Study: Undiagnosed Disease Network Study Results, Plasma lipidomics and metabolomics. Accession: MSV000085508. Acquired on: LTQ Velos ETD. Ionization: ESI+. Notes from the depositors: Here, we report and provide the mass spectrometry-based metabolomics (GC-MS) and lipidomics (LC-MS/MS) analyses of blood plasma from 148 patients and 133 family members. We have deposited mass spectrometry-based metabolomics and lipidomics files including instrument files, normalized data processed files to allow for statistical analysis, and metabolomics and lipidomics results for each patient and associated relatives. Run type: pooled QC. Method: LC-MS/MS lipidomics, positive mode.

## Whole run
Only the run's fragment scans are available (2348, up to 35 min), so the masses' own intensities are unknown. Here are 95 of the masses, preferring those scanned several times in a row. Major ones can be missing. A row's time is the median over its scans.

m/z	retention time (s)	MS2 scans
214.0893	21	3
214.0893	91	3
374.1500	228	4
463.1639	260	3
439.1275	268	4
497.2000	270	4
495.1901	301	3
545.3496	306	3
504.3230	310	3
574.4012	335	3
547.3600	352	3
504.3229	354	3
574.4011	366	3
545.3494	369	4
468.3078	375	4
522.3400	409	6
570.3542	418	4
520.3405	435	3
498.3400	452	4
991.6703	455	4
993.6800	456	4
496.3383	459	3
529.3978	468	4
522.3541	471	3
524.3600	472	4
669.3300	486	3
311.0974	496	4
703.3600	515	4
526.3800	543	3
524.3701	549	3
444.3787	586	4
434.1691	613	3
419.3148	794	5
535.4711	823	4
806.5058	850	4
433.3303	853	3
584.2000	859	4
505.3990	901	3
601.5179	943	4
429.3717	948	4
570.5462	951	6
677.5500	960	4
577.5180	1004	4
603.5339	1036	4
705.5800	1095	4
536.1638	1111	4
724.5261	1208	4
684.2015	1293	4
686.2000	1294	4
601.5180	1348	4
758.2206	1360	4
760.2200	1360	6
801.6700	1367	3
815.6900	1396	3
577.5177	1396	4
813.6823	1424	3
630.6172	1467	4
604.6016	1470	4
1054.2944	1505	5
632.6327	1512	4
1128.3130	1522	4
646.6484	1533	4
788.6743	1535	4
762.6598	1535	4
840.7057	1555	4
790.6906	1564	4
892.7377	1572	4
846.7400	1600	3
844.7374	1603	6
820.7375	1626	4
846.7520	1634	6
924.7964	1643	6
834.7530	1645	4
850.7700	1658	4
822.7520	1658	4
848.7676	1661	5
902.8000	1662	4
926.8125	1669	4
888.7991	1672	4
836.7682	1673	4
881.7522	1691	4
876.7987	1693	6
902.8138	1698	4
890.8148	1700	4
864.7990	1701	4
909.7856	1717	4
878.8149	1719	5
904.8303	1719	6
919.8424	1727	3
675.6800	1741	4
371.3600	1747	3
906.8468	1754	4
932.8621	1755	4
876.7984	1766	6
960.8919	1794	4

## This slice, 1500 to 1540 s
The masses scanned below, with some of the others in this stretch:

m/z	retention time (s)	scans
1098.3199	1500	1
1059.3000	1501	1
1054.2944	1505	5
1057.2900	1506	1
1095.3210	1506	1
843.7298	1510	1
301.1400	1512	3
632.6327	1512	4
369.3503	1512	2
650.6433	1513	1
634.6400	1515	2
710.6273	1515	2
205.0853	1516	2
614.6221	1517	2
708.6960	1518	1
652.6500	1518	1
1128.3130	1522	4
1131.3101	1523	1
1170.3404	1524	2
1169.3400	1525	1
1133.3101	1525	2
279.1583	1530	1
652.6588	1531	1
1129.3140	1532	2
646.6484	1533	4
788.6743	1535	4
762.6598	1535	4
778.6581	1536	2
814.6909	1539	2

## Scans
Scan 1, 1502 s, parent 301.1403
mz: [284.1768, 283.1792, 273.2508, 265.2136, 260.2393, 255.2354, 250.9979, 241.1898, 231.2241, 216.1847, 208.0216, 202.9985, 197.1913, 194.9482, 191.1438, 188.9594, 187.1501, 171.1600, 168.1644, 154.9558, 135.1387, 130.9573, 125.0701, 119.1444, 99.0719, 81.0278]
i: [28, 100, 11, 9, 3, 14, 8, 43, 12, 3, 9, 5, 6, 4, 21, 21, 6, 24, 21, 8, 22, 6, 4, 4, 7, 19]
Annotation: Composition C16H22NaO4+; not identified further. Another ion of the same compound would help confirm this.

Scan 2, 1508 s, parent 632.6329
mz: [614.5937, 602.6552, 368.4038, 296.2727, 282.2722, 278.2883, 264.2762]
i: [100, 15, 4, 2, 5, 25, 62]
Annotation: Ion formula probably C42H82NO2+. A better scan would help confirm this. Much of the strong signal is not assigned to this ion.

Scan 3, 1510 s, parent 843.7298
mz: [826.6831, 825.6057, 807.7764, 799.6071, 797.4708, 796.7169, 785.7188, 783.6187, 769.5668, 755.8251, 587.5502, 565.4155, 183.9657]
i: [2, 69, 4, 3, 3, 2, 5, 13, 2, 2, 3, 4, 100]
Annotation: Composition C49H100N2O6P+; not identified further. A better scan would help confirm this.

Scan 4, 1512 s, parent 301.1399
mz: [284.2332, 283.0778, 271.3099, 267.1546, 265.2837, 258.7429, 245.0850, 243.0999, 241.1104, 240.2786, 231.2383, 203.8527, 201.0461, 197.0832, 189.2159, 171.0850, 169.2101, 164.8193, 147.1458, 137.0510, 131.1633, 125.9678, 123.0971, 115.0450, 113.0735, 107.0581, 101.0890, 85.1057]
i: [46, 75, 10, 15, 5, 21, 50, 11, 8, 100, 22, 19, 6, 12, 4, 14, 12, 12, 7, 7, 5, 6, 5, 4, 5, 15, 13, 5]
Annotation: Composition C16H22NaO4+; not identified further. Another ion of the same compound would help confirm this.

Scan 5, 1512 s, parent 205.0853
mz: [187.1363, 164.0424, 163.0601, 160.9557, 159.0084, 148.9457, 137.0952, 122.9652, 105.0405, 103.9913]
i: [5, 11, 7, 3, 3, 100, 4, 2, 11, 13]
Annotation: Ion formula probably C12H13O3+. A better scan would help confirm this. Much of the strong signal is not assigned to this ion.

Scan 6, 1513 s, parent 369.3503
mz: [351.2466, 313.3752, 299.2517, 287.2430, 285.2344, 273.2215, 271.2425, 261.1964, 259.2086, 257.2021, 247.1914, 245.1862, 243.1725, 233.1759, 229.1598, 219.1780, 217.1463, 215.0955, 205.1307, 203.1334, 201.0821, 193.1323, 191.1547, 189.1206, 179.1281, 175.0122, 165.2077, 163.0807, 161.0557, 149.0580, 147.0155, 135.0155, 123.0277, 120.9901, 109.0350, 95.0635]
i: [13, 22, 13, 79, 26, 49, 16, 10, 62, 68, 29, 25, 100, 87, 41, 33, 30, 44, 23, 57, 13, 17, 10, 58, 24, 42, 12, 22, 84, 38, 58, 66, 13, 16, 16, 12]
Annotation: Composition C27H45+; not identified further. A better scan would help confirm this. Much of the strong signal is not assigned to this ion.

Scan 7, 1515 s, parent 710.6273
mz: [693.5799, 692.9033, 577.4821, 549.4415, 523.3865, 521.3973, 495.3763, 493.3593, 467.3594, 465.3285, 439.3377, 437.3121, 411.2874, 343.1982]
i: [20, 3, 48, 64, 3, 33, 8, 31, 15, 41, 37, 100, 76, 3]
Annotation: Composition C43H84NO6+; not identified further. A better scan would help confirm this. Much of the strong signal is not assigned to this ion.

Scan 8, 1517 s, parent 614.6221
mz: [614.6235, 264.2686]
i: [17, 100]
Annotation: Likely the lipid Cer 42:1;O2 (C42H83NO3, [M+H-2H2O]+). (p = 0.88)

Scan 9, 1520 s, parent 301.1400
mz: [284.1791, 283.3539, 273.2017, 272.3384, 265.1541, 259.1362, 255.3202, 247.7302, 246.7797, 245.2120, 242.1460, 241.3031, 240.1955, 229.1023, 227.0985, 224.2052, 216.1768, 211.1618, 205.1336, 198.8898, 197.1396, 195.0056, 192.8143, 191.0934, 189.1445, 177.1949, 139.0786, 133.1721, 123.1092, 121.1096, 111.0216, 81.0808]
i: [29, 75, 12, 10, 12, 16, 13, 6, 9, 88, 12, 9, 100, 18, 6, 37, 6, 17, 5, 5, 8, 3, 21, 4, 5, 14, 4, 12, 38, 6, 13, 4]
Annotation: Composition C16H22NaO4+; not identified further. Another ion of the same compound would help confirm this.

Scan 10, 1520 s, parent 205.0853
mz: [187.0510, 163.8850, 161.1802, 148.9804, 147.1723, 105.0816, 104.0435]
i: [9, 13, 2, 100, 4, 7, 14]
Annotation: Ion formula probably C12H13O3+. A better scan would help confirm this. Much of the strong signal is not assigned to this ion.

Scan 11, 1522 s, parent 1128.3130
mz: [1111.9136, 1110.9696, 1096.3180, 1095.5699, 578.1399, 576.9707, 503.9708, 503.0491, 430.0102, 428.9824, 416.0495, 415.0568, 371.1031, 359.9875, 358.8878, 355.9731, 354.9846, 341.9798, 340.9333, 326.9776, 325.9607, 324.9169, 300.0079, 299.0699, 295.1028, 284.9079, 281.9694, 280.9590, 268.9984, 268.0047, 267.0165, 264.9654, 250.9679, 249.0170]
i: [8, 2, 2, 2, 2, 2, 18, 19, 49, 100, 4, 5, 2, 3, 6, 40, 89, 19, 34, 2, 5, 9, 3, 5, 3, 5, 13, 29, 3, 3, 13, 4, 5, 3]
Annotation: Reads as siloxane background ion. A better scan would help confirm this. (p = 0.93)

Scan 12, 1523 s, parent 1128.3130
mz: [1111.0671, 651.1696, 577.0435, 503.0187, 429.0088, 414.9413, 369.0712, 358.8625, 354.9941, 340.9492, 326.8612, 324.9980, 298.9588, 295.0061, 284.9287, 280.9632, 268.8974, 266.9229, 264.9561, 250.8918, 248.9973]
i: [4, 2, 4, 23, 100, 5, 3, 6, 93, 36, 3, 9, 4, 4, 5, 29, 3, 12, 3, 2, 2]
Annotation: Reads as siloxane background ion. A better scan would help confirm this. (p = 0.93)

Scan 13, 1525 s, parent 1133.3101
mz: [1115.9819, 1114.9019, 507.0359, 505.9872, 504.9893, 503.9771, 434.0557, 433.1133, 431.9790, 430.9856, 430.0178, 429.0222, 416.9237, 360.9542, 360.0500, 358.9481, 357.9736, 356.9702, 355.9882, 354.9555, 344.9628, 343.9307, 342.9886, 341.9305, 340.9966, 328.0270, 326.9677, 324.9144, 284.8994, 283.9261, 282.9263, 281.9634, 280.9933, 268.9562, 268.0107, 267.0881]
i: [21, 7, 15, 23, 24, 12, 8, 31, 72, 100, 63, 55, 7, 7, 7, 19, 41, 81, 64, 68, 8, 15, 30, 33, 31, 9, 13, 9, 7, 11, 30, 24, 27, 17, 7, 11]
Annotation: Reads as siloxane background ion. A better scan would help confirm this. (p = 0.93)

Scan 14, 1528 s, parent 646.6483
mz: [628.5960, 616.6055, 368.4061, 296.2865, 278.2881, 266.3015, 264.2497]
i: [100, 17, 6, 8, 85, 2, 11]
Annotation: Composition C43H84NO2+; not identified further. A better scan would help confirm this. Much of the strong signal is not assigned to this ion.

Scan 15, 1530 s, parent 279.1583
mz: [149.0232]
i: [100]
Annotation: Likely formula C16H22O4 ([M+H]+, ion C16H23O4+). (p = 0.95). Likely class: Benzene and substituted derivatives.
Candidates for C16H22O4 [M+H]+, with the chance of each: Dibutyl phthalate, CCCCOC(=O)c1ccccc1C(=O)OCCCC: 0.29 | Diisobutyl phthalate, CC(C)COC(=O)c1ccccc1C(=O)OCC(C)C: 0.07 | Octyl hydrogen phthalate, CCCCCCCCOC(=O)c1ccccc1C(=O)O: 0.07 | other: 0.57

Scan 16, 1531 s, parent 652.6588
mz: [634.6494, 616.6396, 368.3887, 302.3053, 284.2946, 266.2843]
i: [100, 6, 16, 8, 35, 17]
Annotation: Cer 42:0;O2, C42H85NO3, [M+H]+ (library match). Class: ceramide.

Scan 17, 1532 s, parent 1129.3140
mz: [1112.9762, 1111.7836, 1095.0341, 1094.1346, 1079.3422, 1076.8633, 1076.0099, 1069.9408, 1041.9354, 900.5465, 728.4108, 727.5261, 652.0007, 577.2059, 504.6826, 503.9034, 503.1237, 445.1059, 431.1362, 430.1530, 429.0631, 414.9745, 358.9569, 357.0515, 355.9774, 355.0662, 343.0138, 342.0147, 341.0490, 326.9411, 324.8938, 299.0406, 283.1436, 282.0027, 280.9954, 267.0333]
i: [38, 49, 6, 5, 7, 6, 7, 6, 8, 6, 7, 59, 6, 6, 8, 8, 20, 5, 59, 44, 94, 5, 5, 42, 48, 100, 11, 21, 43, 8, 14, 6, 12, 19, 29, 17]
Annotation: Reads as siloxane background ion. A better scan would help confirm this. (p = 0.93)

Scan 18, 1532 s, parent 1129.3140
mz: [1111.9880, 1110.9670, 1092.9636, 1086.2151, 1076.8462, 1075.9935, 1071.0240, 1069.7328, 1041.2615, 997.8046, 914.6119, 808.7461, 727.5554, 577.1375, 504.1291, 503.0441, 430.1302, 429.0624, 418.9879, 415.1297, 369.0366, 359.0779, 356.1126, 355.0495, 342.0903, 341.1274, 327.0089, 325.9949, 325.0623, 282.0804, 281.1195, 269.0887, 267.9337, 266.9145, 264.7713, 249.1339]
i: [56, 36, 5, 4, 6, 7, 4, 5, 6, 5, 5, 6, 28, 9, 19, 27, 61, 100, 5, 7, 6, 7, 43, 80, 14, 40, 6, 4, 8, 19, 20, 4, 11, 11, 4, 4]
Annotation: Reads as siloxane background ion. A better scan would help confirm this. (p = 0.93)

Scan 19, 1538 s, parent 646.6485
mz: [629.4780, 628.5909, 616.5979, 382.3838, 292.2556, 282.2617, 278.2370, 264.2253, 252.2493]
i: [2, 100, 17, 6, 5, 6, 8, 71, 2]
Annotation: Ion formula probably C43H84NO2+. A better scan would help confirm this. Much of the strong signal is not assigned to this ion.

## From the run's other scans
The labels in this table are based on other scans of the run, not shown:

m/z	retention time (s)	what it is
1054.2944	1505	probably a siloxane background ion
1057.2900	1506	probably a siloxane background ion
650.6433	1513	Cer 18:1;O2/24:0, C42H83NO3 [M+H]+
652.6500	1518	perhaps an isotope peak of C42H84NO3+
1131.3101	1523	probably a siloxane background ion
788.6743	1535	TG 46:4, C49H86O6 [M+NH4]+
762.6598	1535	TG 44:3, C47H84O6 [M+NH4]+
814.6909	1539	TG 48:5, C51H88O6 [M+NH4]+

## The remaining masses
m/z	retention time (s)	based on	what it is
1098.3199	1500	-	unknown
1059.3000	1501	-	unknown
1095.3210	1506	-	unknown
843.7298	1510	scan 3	probably C49H100N2O6P+
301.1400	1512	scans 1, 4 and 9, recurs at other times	probably C16H22NaO4+ (perhaps background, or a peak's tail)
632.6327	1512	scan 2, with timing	probably [M+H-H2O]+ of the molecule that gives 650.6433 (Cer 18:1;O2/24:0)
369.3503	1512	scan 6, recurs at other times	probably C27H45+ (the spectrum may be mixed) (perhaps background, or a peak's tail)
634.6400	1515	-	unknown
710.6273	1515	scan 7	probably C43H84NO6+ (the spectrum may be mixed)
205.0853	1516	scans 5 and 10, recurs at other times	tentatively C12H13O3+ (the spectrum may be mixed) (perhaps background, or a peak's tail)
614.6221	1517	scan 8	likely Cer 42:1;O2, C42H83NO3 [M+H-2H2O]+
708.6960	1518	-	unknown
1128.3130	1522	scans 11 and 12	probably a siloxane background ion
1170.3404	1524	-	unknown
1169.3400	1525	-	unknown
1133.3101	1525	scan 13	probably a siloxane background ion
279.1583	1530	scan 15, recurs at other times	probably C16H22O4 [M+H]+ (perhaps background, or a peak's tail)
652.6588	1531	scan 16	putatively Cer 42:0;O2, C42H85NO3 [M+H]+
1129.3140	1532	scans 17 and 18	probably a siloxane background ion
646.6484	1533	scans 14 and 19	probably C43H84NO2+ (the spectrum may be mixed)
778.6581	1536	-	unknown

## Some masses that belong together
- At 1513 s, 2 masses probably come from one molecule, Cer 18:1;O2/24:0 (C42H83NO3): 650.6433 [M+H]+ and 632.6327 [M+H-H2O]+.